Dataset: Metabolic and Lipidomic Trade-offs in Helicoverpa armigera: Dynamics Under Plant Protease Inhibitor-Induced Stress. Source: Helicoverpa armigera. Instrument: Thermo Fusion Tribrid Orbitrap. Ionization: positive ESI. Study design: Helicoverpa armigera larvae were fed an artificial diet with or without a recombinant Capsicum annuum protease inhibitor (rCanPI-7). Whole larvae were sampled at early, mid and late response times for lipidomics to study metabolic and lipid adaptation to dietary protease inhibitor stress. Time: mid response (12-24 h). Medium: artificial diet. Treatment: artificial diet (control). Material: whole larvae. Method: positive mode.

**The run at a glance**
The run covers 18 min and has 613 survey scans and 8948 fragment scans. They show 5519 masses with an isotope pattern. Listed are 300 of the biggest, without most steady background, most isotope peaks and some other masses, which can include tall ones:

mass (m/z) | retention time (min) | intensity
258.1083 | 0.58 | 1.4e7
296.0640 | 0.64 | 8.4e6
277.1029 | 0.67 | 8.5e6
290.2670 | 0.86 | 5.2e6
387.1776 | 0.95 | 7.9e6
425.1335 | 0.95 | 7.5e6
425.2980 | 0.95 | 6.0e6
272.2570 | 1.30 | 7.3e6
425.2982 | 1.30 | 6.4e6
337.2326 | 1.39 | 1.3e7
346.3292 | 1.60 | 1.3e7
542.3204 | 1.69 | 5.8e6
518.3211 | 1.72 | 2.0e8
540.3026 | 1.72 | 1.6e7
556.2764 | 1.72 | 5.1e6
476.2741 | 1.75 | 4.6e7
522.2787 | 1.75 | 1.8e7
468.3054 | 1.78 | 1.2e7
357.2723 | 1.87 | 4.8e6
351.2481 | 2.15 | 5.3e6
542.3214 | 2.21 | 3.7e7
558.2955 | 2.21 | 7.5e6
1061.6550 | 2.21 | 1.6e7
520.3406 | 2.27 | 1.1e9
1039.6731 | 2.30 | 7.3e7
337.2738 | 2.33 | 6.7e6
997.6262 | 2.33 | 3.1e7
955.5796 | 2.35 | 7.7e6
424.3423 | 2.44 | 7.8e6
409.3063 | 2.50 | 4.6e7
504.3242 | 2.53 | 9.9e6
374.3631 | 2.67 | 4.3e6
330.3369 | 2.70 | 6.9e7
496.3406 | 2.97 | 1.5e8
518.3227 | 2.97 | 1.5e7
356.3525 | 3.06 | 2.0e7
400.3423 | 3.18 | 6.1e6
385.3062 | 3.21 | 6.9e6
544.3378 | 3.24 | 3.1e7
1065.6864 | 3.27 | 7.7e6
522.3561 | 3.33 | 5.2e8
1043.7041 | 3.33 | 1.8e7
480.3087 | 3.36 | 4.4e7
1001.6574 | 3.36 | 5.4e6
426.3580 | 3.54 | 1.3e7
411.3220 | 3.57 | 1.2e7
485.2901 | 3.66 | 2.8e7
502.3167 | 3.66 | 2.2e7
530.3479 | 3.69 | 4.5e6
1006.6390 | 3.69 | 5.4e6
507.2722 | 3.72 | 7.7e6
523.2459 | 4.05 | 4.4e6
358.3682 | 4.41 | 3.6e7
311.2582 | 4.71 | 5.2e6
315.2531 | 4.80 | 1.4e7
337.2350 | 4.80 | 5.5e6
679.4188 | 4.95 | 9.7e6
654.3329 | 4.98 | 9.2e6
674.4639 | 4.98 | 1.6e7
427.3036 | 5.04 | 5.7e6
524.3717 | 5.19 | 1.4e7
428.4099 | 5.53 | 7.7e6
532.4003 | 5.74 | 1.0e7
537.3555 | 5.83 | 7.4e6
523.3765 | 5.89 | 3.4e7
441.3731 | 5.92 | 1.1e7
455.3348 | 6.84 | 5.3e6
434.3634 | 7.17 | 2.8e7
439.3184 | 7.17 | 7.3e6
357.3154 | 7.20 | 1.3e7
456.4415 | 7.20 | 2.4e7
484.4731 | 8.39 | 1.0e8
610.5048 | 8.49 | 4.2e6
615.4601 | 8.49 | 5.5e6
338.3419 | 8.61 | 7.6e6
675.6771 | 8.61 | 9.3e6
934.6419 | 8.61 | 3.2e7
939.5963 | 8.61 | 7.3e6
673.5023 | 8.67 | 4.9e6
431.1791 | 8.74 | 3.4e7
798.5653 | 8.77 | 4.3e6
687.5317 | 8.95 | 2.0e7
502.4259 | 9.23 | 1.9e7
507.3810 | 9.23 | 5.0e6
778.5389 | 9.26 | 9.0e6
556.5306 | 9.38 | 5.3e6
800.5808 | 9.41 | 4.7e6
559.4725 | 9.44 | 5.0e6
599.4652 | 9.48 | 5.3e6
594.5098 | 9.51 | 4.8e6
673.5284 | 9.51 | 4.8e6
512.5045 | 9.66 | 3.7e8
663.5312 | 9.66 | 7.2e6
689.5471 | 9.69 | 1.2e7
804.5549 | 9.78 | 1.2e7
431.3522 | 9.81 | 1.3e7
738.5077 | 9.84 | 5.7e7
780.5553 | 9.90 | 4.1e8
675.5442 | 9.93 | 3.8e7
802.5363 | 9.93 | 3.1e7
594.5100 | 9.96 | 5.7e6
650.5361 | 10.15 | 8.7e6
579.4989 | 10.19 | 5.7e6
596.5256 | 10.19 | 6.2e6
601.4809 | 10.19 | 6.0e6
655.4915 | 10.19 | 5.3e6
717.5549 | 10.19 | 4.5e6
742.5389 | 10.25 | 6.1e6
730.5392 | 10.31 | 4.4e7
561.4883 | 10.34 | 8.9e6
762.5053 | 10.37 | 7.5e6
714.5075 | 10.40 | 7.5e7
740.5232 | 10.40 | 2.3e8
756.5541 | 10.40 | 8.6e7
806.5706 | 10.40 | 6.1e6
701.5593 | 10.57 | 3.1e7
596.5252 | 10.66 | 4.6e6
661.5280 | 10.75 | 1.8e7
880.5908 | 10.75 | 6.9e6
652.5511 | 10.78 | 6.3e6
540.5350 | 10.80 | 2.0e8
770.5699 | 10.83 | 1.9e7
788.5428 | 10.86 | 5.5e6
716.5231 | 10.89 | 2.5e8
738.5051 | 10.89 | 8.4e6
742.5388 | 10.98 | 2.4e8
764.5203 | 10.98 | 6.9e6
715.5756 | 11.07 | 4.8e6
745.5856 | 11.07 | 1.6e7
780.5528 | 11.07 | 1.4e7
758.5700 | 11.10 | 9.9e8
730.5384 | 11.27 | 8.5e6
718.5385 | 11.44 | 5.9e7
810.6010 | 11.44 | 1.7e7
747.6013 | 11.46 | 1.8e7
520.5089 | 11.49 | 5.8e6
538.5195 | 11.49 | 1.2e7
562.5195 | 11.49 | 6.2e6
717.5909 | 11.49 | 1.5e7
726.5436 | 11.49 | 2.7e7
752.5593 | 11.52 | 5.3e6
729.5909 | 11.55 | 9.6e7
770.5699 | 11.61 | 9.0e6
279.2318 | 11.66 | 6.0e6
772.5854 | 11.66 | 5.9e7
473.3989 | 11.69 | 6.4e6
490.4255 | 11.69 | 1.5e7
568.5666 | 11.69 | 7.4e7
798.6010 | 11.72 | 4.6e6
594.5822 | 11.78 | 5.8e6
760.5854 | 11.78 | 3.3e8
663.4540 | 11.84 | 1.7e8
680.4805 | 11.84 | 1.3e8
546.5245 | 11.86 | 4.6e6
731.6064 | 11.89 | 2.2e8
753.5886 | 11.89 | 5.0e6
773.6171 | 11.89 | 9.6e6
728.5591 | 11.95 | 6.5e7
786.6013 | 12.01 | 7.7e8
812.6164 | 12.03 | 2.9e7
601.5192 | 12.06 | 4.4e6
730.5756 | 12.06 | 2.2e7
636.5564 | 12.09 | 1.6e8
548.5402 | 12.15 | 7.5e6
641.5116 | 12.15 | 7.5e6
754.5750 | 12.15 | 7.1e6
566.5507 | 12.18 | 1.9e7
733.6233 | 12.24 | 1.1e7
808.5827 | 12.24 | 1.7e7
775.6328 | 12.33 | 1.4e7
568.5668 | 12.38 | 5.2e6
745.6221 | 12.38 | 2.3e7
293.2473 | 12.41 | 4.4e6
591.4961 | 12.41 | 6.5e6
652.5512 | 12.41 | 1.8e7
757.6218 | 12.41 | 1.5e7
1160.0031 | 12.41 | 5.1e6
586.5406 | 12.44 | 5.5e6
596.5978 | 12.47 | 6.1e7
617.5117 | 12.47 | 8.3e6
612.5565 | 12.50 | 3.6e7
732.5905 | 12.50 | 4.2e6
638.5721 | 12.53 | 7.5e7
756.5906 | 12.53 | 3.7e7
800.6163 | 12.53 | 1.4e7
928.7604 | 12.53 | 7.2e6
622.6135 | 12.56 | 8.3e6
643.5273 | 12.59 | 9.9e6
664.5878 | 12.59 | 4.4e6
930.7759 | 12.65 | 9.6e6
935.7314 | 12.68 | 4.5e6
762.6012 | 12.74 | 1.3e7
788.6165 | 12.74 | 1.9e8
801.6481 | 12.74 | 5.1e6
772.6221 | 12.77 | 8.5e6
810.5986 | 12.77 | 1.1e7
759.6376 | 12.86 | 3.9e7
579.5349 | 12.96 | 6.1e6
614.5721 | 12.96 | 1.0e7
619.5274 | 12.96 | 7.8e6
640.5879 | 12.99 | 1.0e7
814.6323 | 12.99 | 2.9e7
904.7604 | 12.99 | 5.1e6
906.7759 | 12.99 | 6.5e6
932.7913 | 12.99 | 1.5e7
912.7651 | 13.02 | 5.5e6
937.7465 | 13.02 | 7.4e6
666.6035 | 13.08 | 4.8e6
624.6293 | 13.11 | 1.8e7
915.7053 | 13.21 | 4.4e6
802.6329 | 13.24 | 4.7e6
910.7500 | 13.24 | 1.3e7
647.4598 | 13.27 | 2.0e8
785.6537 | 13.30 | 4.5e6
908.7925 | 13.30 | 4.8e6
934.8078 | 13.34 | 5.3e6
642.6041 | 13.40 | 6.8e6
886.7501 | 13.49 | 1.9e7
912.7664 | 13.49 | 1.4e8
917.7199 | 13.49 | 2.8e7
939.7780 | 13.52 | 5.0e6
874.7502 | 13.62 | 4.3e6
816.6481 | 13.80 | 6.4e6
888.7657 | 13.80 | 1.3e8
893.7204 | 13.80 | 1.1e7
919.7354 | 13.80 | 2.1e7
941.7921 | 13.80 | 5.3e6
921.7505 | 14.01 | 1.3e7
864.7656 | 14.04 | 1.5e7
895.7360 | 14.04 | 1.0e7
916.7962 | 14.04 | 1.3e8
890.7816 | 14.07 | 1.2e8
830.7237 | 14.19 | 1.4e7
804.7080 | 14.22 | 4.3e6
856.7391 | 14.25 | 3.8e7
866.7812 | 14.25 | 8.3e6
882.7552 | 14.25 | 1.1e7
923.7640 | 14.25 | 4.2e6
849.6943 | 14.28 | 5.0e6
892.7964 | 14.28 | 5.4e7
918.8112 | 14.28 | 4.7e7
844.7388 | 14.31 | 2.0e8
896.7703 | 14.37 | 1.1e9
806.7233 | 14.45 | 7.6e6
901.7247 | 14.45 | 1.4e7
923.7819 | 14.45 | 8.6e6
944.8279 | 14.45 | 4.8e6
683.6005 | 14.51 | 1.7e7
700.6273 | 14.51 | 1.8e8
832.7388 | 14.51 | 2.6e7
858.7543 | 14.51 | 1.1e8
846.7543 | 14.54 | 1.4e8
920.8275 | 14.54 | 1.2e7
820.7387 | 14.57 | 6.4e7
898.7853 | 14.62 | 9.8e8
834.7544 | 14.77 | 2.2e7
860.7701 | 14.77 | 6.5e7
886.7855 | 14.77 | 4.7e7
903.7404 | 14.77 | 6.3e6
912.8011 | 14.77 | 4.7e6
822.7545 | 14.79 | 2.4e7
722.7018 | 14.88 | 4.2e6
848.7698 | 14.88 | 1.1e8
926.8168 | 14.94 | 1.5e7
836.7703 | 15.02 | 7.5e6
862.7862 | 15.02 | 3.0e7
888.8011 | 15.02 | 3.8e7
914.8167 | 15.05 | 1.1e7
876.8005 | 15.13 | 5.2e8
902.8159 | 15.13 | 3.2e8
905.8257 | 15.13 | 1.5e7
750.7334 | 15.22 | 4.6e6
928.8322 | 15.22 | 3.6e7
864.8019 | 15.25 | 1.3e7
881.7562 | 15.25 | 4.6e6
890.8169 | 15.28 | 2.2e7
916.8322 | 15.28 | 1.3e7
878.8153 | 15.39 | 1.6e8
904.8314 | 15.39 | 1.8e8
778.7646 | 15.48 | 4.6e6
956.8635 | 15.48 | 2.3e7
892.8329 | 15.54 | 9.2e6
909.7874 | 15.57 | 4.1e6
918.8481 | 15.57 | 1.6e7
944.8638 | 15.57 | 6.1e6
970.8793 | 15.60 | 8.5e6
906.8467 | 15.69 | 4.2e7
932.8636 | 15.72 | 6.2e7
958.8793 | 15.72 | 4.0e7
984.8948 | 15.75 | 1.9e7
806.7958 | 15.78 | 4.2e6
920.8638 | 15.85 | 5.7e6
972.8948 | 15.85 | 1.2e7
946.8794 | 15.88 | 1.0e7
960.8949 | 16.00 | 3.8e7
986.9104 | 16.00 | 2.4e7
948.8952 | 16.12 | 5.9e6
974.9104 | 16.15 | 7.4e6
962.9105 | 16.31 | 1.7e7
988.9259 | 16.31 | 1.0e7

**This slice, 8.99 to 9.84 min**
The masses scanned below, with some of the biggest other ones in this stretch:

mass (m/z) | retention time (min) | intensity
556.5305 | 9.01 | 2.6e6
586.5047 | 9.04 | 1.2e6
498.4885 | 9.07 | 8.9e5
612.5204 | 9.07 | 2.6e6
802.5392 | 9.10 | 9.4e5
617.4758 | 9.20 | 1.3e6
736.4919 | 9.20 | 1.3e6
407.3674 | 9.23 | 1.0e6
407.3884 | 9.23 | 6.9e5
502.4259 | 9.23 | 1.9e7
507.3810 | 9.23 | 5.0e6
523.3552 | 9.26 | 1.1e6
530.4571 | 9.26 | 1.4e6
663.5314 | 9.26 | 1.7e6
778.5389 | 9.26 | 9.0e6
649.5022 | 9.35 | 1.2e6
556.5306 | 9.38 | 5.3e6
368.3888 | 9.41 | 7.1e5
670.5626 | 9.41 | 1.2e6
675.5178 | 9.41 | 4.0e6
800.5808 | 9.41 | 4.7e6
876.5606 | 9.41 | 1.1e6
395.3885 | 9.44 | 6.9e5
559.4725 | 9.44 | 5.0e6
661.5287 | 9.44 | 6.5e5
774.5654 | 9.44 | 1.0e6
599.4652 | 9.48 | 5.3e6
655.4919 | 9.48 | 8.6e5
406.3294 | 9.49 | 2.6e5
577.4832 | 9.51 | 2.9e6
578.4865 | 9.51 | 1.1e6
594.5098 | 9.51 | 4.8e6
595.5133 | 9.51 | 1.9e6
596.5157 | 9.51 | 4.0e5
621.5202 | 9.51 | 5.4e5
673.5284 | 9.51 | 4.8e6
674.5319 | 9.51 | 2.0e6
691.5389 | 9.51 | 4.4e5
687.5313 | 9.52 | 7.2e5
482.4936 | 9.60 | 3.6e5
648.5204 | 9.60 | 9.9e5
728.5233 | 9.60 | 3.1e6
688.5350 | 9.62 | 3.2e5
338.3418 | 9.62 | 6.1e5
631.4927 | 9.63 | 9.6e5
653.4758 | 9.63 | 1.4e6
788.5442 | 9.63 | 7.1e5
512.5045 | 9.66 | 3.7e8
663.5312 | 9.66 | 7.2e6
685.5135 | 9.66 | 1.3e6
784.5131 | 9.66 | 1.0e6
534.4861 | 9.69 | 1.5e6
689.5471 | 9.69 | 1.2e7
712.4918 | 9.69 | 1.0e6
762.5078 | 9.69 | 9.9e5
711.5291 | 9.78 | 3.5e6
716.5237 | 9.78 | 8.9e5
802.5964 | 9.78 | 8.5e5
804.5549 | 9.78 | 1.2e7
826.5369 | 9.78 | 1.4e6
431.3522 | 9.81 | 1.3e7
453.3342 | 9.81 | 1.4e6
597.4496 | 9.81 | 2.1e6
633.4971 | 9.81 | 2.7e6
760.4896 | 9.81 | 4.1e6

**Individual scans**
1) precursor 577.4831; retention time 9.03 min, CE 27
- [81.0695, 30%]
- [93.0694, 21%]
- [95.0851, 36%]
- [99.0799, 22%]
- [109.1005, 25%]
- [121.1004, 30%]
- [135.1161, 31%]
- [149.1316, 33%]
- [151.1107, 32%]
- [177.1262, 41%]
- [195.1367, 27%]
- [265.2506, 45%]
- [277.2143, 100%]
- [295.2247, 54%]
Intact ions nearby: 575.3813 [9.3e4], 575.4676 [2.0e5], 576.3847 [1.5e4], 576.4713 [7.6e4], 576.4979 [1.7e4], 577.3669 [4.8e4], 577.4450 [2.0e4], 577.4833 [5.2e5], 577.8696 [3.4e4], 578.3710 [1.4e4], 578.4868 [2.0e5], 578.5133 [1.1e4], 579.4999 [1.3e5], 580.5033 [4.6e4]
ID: Ion formula probably C36H65O5+. Estimated probability 0.63.
Fragment ions:
  81.0695 = C6H9+
  93.0694 = C7H9+
  95.0851 = C7H11+
  99.0799 = C6H11O+
  109.1005 = C8H13+
  121.1004 = C9H13+
  135.1161 = C10H15+
  149.1316 = C11H17+
  151.1107 = C10H15O+
  177.1262 = C12H17O+
  195.1367 = C12H19O2+
  265.2506 = C18H33O+
  277.2143 = C18H29O2+
  295.2247 = C18H31O3+

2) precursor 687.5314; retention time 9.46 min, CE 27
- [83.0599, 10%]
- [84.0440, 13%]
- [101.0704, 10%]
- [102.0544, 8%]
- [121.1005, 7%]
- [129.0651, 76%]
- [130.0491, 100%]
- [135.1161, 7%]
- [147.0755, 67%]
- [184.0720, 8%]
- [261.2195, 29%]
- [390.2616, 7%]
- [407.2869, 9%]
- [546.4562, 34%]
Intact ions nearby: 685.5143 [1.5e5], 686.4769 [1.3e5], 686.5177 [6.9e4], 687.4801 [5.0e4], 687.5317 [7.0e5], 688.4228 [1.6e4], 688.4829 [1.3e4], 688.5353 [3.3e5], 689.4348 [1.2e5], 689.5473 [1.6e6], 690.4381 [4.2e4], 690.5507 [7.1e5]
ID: [M+H]+ of C41H70N2O6; a weak lead is CCCCCC=CCC=CCCCCCCCC(=O)OC(C)CCCC=CCC=CCCCCCCCC(=O)NC(CCC(N)=O)C(=O)O or something close to it. Estimated probability 0.52.
Ranked candidates for C41H70N2O6 [M+H]+:
  CCCCCC=CCC=CCCCCCCCC(=O)OC(C)CCCC=CCC=CCCCCCCCC(=O)NC(CCC(N)=O)C(=O)O 0.29
  CCCCCC=CCC=CCCCCCCCC(=O)OC(C=CCC=CCCCCC)CCCCCCC(=O)NC(CCC(N)=O)C(=O)O (in silico) 0.04
  something else 0.67
Fragment ions:
  83.0599 = C4H7N2+
  84.0440 = C4H6NO+
  101.0704 = C4H9N2O+
  102.0544 = C4H8NO2+
  121.1005 = C9H13+
  129.0651 = C5H9N2O2+
  130.0491 = C5H8NO3+
  135.1161 = C10H15+
  147.0755 = C5H11N2O3+
  261.2195 = C18H29O+
  390.2616 = C23H36NO4+
  407.2869 = C23H39N2O4+

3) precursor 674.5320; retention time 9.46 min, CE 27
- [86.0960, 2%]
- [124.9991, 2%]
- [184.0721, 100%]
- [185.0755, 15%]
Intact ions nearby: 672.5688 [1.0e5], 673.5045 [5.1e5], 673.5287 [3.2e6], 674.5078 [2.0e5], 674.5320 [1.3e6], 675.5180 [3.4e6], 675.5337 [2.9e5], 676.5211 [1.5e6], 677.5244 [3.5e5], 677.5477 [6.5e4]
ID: Lipid SM 32:2;O2 (C37H73N2O6P, [M+H]+); chains and positions are not fixed. What was isolated is the M+1 isotope of that ion. Estimated probability 0.93.

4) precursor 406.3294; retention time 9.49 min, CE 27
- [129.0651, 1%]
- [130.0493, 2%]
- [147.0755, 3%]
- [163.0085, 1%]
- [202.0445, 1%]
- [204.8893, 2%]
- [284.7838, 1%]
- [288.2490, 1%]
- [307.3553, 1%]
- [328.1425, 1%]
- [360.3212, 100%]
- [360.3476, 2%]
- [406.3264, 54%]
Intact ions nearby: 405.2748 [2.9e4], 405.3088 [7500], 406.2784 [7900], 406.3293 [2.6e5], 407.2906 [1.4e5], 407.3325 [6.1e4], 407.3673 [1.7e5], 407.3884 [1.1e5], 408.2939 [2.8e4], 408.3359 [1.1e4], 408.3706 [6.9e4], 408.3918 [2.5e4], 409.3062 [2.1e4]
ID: Composition C23H45NNaO3+; not identified further. This scan alone may not settle the call. Estimated probability 0.90.
Ranked candidates for C23H45NO3 [M+Na]+:
  Serinolamide A, CCCCCCCCCCCCCC=CCCC(=O)N(C)C(CO)COC 0.21
  11-(dodecanoylamino)undecanoic acid, CCCCCCCCCCCC(=O)NCCCCCCCCCCC(=O)O 0.03
  something else 0.76
Fragment ions:
  360.3212 = C22H43NNaO+ (CH2O2 lost)
  406.3264 = precursor

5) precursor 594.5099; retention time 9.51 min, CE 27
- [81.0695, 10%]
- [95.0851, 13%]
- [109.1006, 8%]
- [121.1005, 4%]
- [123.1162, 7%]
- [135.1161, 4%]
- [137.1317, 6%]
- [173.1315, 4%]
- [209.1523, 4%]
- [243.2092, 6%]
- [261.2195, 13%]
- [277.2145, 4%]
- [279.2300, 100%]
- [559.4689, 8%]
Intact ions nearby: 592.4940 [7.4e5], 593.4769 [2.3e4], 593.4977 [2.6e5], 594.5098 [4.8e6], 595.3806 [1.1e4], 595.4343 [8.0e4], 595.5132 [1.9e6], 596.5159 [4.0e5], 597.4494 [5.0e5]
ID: This mass peaks at the same time as that of scan 1, and the two masses fit one molecule, C36H64O5, as [M+H]+ there and [M+NH4]+ here. So this ion is probably C36H68NO5+.
Fragment ions:
  81.0695 = C6H9+
  95.0851 = C7H11+
  109.1006 = C8H13+
  121.1005 = C9H13+
  123.1162 = C9H15+
  137.1317 = C10H17+
  209.1523 = C13H21O2+
  243.2092 = C18H27+
  261.2195 = C18H29O+
  277.2145 = C18H29O2+
  279.2300 = C18H31O2+
  559.4689 = C36H63O4+ (H2O + NH3 lost)

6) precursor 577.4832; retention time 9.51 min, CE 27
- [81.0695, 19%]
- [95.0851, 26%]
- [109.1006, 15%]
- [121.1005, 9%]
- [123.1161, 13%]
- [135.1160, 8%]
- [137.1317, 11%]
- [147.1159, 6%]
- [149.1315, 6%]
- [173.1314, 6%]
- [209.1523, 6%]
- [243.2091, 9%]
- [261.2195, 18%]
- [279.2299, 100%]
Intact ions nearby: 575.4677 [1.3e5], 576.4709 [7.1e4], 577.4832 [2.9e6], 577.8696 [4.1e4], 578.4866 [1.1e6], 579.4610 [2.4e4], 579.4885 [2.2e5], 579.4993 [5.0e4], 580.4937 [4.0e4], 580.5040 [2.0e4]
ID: Elutes with scan 5, and the two masses fit one molecule, C36H64O5, as [M+NH4]+ there and [M+H]+ here. That would make the ion C36H65O5+.
Fragment ions:
  81.0695 = C6H9+
  95.0851 = C7H11+
  109.1006 = C8H13+
  121.1005 = C9H13+
  123.1161 = C9H15+
  135.1160 = C10H15+
  137.1317 = C10H17+
  147.1159 = C11H15+
  149.1315 = C11H17+
  173.1314 = C13H17+
  209.1523 = C13H21O2+
  243.2091 = C18H27+
  261.2195 = C18H29O+
  279.2299 = C18H31O2+

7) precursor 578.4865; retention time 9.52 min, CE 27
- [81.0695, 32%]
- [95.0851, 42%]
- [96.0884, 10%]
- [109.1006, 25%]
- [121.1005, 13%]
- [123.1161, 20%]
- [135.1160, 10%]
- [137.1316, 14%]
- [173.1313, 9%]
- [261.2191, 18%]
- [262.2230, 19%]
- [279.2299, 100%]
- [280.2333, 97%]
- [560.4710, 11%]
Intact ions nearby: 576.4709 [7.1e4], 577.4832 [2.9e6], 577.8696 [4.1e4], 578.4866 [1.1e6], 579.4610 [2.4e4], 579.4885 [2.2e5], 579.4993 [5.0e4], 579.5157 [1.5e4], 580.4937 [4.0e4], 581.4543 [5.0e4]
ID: Ion formula probably C36H65O5+. What was isolated is the M+1 isotope of that ion. Estimated probability 0.87.

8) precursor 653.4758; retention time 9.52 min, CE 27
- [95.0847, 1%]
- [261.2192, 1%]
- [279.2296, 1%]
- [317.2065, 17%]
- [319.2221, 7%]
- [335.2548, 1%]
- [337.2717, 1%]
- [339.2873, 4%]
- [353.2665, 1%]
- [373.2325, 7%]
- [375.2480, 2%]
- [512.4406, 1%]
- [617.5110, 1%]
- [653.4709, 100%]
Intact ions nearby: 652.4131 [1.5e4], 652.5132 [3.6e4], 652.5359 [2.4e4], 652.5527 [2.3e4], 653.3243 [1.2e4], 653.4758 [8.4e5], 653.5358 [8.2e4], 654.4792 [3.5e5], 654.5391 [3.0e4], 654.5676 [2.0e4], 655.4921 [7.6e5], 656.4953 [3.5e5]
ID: Ion formula probably C39H66NaO6+.
Fragment ions:
  95.0847 = C7H11+
  261.2192 = C18H29O+
  279.2296 = C18H31O2+
  317.2065 = C18H30NaO3+
  319.2221 = C18H32NaO3+
  335.2548 = C19H36NaO3+
  337.2717 = C21H37O3+
  339.2873 = C21H39O3+
  353.2665 = C21H37O4+
  373.2325 = C21H34NaO4+
  375.2480 = C21H36NaO4+
  653.4709 = precursor

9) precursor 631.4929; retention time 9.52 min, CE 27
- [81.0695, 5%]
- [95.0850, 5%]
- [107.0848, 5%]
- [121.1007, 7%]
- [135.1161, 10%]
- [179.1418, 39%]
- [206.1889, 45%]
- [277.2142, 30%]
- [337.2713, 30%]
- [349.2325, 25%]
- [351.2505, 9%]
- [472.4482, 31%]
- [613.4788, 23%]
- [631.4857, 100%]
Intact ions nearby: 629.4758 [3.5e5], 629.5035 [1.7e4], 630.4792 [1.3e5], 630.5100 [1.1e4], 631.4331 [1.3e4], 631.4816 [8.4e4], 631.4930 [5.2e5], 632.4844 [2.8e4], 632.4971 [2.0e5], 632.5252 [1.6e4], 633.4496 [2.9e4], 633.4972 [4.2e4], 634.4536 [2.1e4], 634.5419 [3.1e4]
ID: Appears at about the same time as scan 8, and together they fit one molecule, C39H66O6, as [M+Na]+ there and [M+H]+ here. Without that clue: Mass differences fit H2O to 613.4788. By mass alone: 135.1161 C10H15+, 121.1007 C9H13+, 107.0848 C8H11+, 95.0850 C7H11+, 81.0695 C6H9+.

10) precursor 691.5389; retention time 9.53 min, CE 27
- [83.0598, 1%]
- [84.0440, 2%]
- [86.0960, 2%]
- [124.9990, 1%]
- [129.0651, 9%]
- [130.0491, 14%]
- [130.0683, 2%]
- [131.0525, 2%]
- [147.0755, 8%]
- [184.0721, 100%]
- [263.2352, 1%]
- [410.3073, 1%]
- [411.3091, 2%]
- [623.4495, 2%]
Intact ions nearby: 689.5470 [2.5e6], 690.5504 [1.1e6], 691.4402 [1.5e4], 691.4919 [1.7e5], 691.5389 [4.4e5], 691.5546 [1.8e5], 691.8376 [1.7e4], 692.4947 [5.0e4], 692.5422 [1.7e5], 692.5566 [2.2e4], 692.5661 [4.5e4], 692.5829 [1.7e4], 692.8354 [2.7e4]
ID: Ion C37H76N2O7P+, likely [M+H]+ of C37H75N2O7P; structure open. Estimated probability 0.74.
Fragment ions:
  129.0651 = C5H9N2O2+
  130.0491 = C5H8NO3+
  147.0755 = C5H11N2O3+
  184.0721 = C5H15NO4P+

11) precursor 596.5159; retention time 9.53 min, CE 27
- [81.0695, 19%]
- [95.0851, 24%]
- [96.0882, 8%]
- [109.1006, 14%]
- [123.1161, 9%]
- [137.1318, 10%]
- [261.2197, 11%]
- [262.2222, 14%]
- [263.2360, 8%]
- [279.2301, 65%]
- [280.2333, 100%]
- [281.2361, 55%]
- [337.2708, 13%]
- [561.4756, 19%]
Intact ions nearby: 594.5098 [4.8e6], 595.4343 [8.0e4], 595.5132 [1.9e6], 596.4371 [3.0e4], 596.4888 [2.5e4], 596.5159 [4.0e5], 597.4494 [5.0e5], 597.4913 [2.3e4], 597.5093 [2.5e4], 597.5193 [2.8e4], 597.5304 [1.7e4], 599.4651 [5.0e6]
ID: Ion formula probably C36H68NO5+. What was isolated is the M+2 isotope of that ion.

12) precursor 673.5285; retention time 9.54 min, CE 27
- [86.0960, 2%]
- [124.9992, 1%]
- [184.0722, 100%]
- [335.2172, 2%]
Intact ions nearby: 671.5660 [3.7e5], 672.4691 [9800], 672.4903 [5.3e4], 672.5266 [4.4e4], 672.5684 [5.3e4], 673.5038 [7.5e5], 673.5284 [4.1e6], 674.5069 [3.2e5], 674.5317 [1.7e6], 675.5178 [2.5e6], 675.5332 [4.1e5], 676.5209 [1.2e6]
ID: Ion C37H74N2O6P+, likely [M+H]+ of C37H73N2O6P; structure open. Estimated probability 1.00. Class: Sphingolipids.
Fragment ions:
  184.0722 = C5H15NO4P+

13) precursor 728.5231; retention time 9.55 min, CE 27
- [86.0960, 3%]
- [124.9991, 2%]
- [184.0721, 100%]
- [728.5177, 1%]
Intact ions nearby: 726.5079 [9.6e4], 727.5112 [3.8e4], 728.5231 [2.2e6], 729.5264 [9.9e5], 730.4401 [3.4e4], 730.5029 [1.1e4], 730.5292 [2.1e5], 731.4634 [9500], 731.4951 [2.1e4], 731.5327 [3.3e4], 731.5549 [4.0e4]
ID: Lipid PC 32:3 (C40H74NO8P, [M+H]+); chains and positions are not fixed. Estimated probability 0.97.
Fragment ions:
  184.0721 = C5H15NO4P+
  728.5177 = precursor

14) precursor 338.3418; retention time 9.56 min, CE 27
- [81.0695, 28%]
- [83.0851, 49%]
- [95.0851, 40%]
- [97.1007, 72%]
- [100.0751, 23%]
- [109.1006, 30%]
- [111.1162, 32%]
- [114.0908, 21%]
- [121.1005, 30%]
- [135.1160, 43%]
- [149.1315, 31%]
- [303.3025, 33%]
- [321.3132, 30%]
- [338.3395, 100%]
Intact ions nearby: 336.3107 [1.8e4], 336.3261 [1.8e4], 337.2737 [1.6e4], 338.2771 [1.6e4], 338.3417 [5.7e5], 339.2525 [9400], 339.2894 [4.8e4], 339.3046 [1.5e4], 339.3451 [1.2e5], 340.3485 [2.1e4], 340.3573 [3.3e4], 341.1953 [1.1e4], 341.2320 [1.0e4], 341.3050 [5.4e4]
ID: Ion C22H44NO+, likely [M+H]+ of C22H43NO; structure open. Estimated probability 0.98. Class: Fatty Acyls.
Fragment ions:
  81.0695 = C6H9+
  83.0851 = C6H11+
  95.0851 = C7H11+
  97.1007 = C7H13+
  100.0751 = C5H10NO+
  109.1006 = C8H13+
  111.1162 = C8H15+
  114.0908 = C6H12NO+
  121.1005 = C9H13+
  135.1160 = C10H15+
  149.1315 = C11H17+
  303.3025 = C22H39+ (H2O + NH3 lost)
  321.3132 = C22H41O+ (NH3 lost)
  338.3395 = precursor

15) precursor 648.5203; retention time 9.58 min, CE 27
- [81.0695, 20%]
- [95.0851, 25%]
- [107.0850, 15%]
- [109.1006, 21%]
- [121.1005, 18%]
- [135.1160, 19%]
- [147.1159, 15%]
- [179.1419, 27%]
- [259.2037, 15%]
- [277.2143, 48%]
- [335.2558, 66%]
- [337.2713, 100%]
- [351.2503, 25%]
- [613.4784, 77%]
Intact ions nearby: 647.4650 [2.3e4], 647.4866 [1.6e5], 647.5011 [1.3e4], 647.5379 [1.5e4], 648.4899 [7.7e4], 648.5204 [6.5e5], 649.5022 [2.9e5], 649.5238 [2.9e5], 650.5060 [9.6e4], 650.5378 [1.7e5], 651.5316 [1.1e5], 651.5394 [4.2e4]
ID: Appears at about the same time as scan 8, and together they fit one molecule, C39H66O6, as [M+Na]+ there and [M+NH4]+ here. That would make the ion C39H70NO6+.
Fragment ions:
  81.0695 = C6H9+
  95.0851 = C7H11+
  107.0850 = C8H11+
  109.1006 = C8H13+
  121.1005 = C9H13+
  135.1160 = C10H15+
  147.1159 = C11H15+
  179.1419 = C12H19O+
  259.2037 = C18H27O+
  277.2143 = C18H29O2+
  335.2558 = C21H35O3+
  337.2713 = C21H37O3+
  351.2503 = C21H35O4+
  613.4784 = C39H65O5+ (H2O + NH3 lost)

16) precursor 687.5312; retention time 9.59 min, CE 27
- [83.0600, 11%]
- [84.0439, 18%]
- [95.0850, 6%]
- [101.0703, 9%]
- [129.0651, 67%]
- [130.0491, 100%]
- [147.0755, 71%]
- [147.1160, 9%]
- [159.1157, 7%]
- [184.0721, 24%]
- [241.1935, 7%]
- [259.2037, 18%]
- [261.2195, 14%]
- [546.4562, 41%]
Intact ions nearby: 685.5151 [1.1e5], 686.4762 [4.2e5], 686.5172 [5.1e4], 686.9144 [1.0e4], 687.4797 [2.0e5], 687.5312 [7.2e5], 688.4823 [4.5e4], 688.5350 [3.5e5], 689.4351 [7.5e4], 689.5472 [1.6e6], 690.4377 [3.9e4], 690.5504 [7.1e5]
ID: [M+H]+ of C41H70N2O6; a weak lead is CCCCCC=CCC=CCCCCCCCC(=O)OC(C)CCCC=CCC=CCCCCCCCC(=O)NC(CCC(N)=O)C(=O)O or something close to it. Estimated probability 0.52.
Ranked candidates for C41H70N2O6 [M+H]+:
  CCCCCC=CCC=CCCCCCCCC(=O)OC(C)CCCC=CCC=CCCCCCCCC(=O)NC(CCC(N)=O)C(=O)O 0.28
  CCCCCC=CCC=CCCCCCCCC(=O)OC(C=CCC=CCCCCC)CCCCCCC(=O)NC(CCC(N)=O)C(=O)O (in silico) 0.04
  something else 0.68
Fragment ions:
  83.0600 = C4H7N2+
  84.0439 = C4H6NO+
  95.0850 = C7H11+
  101.0703 = C4H9N2O+
  129.0651 = C5H9N2O2+
  130.0491 = C5H8NO3+
  147.0755 = C5H11N2O3+
  147.1160 = C11H15+
  159.1157 = C12H15+
  241.1935 = C18H25+
  259.2037 = C18H27O+
  261.2195 = C18H29O+

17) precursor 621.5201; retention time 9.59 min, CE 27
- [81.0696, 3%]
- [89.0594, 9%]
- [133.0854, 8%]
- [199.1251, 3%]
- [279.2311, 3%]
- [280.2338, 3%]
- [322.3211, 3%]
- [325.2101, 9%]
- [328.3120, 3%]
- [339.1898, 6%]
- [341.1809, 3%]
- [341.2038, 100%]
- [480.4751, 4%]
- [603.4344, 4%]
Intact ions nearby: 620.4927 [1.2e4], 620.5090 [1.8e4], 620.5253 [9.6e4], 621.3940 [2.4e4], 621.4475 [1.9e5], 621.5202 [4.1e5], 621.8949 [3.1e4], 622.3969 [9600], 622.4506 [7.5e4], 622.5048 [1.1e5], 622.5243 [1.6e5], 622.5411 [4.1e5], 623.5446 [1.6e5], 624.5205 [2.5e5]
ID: By mass alone: 133.0854 C6H13O3+, 89.0594 C4H9O2+.

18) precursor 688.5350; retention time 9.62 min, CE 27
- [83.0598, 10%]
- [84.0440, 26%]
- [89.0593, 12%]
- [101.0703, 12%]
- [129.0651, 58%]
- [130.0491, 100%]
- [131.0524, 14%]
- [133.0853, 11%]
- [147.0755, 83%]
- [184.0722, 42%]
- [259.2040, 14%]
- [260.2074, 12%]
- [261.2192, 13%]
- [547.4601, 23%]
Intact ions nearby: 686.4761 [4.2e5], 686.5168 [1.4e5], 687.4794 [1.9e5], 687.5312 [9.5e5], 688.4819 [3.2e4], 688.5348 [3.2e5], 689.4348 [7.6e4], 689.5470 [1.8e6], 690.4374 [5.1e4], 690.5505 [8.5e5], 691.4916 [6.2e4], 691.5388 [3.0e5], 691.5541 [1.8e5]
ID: By mass alone: 147.0755 C5H11N2O3+, 133.0853 C6H13O3+, 130.0491 C5H8NO3+, 129.0651 C5H9N2O2+, 101.0703 C4H9N2O+, 89.0593 C4H9O2+, 84.0440 C4H6NO+, 83.0598 C4H7N2+.

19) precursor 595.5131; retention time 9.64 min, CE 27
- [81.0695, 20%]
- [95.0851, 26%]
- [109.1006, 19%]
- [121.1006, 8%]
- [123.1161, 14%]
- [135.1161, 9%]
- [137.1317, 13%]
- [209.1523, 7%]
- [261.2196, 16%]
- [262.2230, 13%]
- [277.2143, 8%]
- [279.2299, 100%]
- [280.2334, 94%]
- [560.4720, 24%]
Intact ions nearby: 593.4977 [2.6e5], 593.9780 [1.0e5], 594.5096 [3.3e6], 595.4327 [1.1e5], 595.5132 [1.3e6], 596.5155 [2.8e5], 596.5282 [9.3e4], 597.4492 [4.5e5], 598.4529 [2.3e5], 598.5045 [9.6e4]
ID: Ion C36H68NO5+, likely [M+NH4]+ of C36H64O5; structure open. What was isolated is the M+1 isotope of that ion. Estimated probability 0.76.

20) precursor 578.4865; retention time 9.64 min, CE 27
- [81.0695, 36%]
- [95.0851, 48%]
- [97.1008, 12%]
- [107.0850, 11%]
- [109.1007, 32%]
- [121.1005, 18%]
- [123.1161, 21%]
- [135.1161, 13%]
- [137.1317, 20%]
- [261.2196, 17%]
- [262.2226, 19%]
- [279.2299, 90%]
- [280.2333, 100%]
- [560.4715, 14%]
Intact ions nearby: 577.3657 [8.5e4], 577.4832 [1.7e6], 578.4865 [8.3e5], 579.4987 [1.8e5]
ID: Ion formula probably C36H65O5+. What was isolated is the M+1 isotope of that ion. Estimated probability 0.85.

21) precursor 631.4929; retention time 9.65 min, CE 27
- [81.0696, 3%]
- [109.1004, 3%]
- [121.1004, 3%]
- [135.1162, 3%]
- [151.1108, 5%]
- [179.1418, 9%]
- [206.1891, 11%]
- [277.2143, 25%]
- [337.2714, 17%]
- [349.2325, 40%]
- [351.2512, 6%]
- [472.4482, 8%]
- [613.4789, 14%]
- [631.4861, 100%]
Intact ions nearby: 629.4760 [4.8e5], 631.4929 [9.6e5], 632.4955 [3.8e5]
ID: Elutes with scan 8, and together they fit one molecule, C39H66O6, as [M+Na]+ there and [M+H]+ here. That would make the ion C39H67O6+.
Fragment ions:
  81.0696 = C6H9+
  109.1004 = C8H13+
  121.1004 = C9H13+
  135.1162 = C10H15+
  151.1108 = C10H15O+
  179.1418 = C12H19O+
  277.2143 = C18H29O2+
  337.2714 = C21H37O3+
  351.2512 = C21H35O4+
  613.4789 = C39H65O5+ (H2O lost)
  631.4861 = precursor

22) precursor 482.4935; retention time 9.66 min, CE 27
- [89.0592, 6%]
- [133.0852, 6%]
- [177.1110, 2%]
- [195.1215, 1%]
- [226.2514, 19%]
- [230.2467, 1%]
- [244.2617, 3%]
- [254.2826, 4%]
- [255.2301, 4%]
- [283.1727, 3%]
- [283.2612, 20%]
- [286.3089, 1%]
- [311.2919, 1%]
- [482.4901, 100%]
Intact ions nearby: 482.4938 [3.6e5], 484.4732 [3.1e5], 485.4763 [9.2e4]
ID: By mass alone: 133.0852 C6H13O3+, 89.0592 C4H9O2+.

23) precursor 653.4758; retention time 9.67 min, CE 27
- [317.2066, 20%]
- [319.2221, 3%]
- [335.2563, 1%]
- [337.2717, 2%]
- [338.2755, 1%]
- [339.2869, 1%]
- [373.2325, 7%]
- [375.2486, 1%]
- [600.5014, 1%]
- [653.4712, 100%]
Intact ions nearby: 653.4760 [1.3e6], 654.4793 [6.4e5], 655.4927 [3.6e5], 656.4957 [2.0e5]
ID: Ion formula probably C39H66NaO6+.
Fragment ions:
  317.2066 = C18H30NaO3+
  319.2221 = C18H32NaO3+
  337.2717 = C21H37O3+
  339.2869 = C21H39O3+
  373.2325 = C21H34NaO4+
  375.2486 = C21H36NaO4+
  653.4712 = precursor

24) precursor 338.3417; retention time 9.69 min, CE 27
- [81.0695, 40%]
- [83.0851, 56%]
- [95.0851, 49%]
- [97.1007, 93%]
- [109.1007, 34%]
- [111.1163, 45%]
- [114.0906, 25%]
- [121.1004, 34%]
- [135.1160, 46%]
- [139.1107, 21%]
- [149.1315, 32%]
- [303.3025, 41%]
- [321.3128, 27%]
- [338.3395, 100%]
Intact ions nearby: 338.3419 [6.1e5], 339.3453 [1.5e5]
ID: Ion C22H44NO+, likely [M+H]+ of C22H43NO; structure open. Estimated probability 0.97.
Fragment ions:
  81.0695 = C6H9+
  83.0851 = C6H11+
  95.0851 = C7H11+
  97.1007 = C7H13+
  109.1007 = C8H13+
  111.1163 = C8H15+
  114.0906 = C6H12NO+
  121.1004 = C9H13+
  135.1160 = C10H15+
  139.1107 = C9H15O+
  149.1315 = C11H17+
  303.3025 = C22H39+ (H2O + NH3 lost)
  321.3128 = C22H41O+ (NH3 lost)
  338.3395 = precursor

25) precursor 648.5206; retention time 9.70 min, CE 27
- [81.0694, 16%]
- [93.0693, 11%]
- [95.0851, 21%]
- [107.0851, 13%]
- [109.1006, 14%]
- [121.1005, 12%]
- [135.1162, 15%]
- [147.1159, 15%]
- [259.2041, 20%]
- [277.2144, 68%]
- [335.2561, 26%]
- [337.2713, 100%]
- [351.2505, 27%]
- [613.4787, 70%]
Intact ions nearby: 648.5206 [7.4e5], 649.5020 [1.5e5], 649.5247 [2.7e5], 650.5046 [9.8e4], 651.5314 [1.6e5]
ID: Appears at about the same time as scan 8, and the two masses fit one molecule, C39H66O6, as [M+Na]+ there and [M+NH4]+ here. That would make the ion C39H70NO6+.
Fragment ions:
  81.0694 = C6H9+
  93.0693 = C7H9+
  95.0851 = C7H11+
  107.0851 = C8H11+
  109.1006 = C8H13+
  121.1005 = C9H13+
  135.1162 = C10H15+
  147.1159 = C11H15+
  259.2041 = C18H27O+
  277.2144 = C18H29O2+
  335.2561 = C21H35O3+
  337.2713 = C21H37O3+
  351.2505 = C21H35O4+
  613.4787 = C39H65O5+ (H2O + NH3 lost)

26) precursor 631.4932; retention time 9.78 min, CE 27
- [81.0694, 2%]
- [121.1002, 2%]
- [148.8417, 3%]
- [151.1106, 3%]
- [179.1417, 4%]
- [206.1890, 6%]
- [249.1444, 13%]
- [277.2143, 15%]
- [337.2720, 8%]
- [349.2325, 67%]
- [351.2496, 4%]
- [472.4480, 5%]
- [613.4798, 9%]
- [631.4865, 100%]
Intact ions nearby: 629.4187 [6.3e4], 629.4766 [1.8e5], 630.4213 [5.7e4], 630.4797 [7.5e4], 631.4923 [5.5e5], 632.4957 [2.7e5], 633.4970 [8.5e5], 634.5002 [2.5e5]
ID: This mass peaks at the same time as that of scan 8, and the two masses fit one molecule, C39H66O6, as [M+Na]+ there and [M+H]+ here. From this scan alone: Ion C37H68NaO6+, likely [M+Na]+ of C37H68O6; structure open. This scan alone may not settle the call. Estimated probability 0.91.
Fragment ions:
  151.1106 = C10H15O+
  179.1417 = C12H19O+
  249.1444 = C13H22NaO3+
  277.2143 = C18H29O2+
  337.2720 = C21H37O3+
  349.2325 = C19H34NaO4+
  351.2496 = C19H36NaO4+
  631.4865 = precursor

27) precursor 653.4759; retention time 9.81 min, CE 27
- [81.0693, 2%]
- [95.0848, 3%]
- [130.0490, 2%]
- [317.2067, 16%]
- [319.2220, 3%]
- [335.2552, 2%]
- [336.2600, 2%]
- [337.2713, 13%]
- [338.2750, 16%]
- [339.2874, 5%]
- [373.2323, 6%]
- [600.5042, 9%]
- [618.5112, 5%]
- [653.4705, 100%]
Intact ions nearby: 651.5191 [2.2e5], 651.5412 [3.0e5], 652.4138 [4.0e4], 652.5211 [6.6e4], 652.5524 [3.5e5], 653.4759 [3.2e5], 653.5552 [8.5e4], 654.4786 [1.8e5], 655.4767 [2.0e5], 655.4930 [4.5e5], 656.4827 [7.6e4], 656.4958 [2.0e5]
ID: Appears at about the same time as scan 26, and together they fit one molecule, C37H68O6, as [M+Na]+ there and [M+2Na-H]+ here. Without that clue: Ion formula probably C39H66NaO6+. Another ion of the same compound would help confirm this. Estimated probability 0.84.
Fragment ions:
  81.0693 = C6H9+
  95.0848 = C7H11+
  317.2067 = C18H30NaO3+
  319.2220 = C18H32NaO3+
  337.2713 = C21H37O3+
  339.2874 = C21H39O3+
  373.2323 = C21H34NaO4+
  653.4705 = precursor

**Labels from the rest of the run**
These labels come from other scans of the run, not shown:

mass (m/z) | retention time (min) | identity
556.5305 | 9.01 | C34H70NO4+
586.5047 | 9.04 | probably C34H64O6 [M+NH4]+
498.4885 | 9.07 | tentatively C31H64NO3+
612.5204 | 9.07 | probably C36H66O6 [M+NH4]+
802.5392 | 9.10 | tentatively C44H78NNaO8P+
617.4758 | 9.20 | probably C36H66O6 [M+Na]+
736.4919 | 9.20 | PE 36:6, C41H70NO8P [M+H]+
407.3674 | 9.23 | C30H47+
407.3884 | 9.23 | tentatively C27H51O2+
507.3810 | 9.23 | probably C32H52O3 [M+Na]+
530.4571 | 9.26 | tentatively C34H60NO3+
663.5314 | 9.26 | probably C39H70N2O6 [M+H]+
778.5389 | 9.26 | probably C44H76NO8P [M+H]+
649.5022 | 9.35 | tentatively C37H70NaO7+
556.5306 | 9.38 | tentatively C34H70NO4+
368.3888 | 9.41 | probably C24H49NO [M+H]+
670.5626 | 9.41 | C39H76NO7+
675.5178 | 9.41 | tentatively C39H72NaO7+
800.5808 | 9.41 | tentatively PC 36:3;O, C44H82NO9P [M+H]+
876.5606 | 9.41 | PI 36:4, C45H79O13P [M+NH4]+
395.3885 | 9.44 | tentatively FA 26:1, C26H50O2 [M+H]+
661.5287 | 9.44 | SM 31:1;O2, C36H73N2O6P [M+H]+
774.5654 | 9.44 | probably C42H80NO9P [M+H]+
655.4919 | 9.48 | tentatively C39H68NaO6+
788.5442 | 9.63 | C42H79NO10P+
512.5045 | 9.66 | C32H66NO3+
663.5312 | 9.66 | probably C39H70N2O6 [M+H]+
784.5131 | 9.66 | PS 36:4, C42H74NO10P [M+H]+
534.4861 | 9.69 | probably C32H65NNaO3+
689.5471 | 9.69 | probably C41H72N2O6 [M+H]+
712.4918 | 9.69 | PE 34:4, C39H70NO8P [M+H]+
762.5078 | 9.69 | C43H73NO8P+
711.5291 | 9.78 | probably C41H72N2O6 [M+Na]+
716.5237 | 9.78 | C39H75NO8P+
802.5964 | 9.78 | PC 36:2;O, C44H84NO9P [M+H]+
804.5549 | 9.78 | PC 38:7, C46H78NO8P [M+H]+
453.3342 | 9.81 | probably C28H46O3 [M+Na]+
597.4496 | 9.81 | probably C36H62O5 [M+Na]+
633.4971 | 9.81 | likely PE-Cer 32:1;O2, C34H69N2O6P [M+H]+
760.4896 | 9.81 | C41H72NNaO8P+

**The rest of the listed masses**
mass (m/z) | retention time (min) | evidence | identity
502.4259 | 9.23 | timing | probably [M+NH4]+ of the molecule that gives 507.3810 (C32H52O3)
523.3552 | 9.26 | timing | probably [M+K]+ of the molecule that gives 507.3810 (C32H52O3)
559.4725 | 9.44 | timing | probably [M+H-H2O]+ of the molecule that gives 594.5098 (C36H64O5)
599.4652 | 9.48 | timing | probably [M+Na]+ of the molecule that gives 594.5098 (C36H64O5)
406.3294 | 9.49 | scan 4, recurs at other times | probably C23H45NNaO3+ (perhaps background, or a peak's tail)
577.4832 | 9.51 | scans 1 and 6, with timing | probably [M+H]+ of the molecule that gives 594.5098 (C36H64O5)
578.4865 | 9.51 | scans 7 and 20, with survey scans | probably an isotope peak of 577.4832
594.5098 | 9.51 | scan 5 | probably C36H64O5 [M+NH4]+
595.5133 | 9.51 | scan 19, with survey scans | probably an isotope peak of 594.5098
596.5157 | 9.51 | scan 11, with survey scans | probably an isotope peak of 594.5098
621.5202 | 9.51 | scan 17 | no label
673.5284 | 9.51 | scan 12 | probably C37H73N2O6P [M+H]+
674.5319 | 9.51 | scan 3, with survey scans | probably an isotope peak of 673.5284
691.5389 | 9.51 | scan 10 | probably C37H75N2O7P [M+H]+
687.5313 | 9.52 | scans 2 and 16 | tentatively CCCCCC=CCC=CCCCCCCCC(=O)OC(C)CCCC=CCC=CCCCCCCCC(=O)NC(CCC(N)=O)C(=O)O or an isomer, C41H70N2O6 [M+H]+
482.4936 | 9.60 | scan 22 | no label
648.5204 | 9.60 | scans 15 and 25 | tentatively C39H70NO6+
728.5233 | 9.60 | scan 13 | PC 32:3, C40H74NO8P [M+H]+
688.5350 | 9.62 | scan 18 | no label
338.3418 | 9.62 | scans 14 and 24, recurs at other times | probably C22H43NO [M+H]+ (perhaps background, or a peak's tail)
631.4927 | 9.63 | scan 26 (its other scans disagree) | probably C37H68O6 [M+Na]+
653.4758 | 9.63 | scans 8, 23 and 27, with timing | tentatively C39H66NaO6+, though it may just be [M+2Na-H]+ of the molecule that gives 631.4927 (C37H68O6)
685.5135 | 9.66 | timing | probably [M+Na]+ of the molecule that gives 663.5312 (C39H70N2O6)
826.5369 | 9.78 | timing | probably [M+Na]+ of the molecule that gives 804.5549 (PC 38:7)
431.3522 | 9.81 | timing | probably [M+H]+ of the molecule that gives 453.3342 (C28H46O3)

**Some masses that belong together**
- At 9.23 min, 3 masses probably come from one molecule, C32H52O3: 507.3810 [M+Na]+, 502.4259 [M+NH4]+ and 523.3552 [M+K]+.
- At 9.51 min, 4 masses probably come from one molecule, C36H64O5: 594.5098 [M+NH4]+, 577.4832 [M+H]+, 599.4652 [M+Na]+ and 559.4725 [M+H-H2O]+.
- At 9.66 min, 2 masses probably come from one molecule, C39H70N2O6: 663.5312 [M+H]+ and 685.5135 [M+Na]+.
- At 9.78 min, 2 masses probably come from one molecule, PC 38:7 (C46H78NO8P): 804.5549 [M+H]+ and 826.5369 [M+Na]+.
- At 9.81 min, 2 masses probably come from one molecule, C28H46O3: 453.3342 [M+Na]+ and 431.3522 [M+H]+.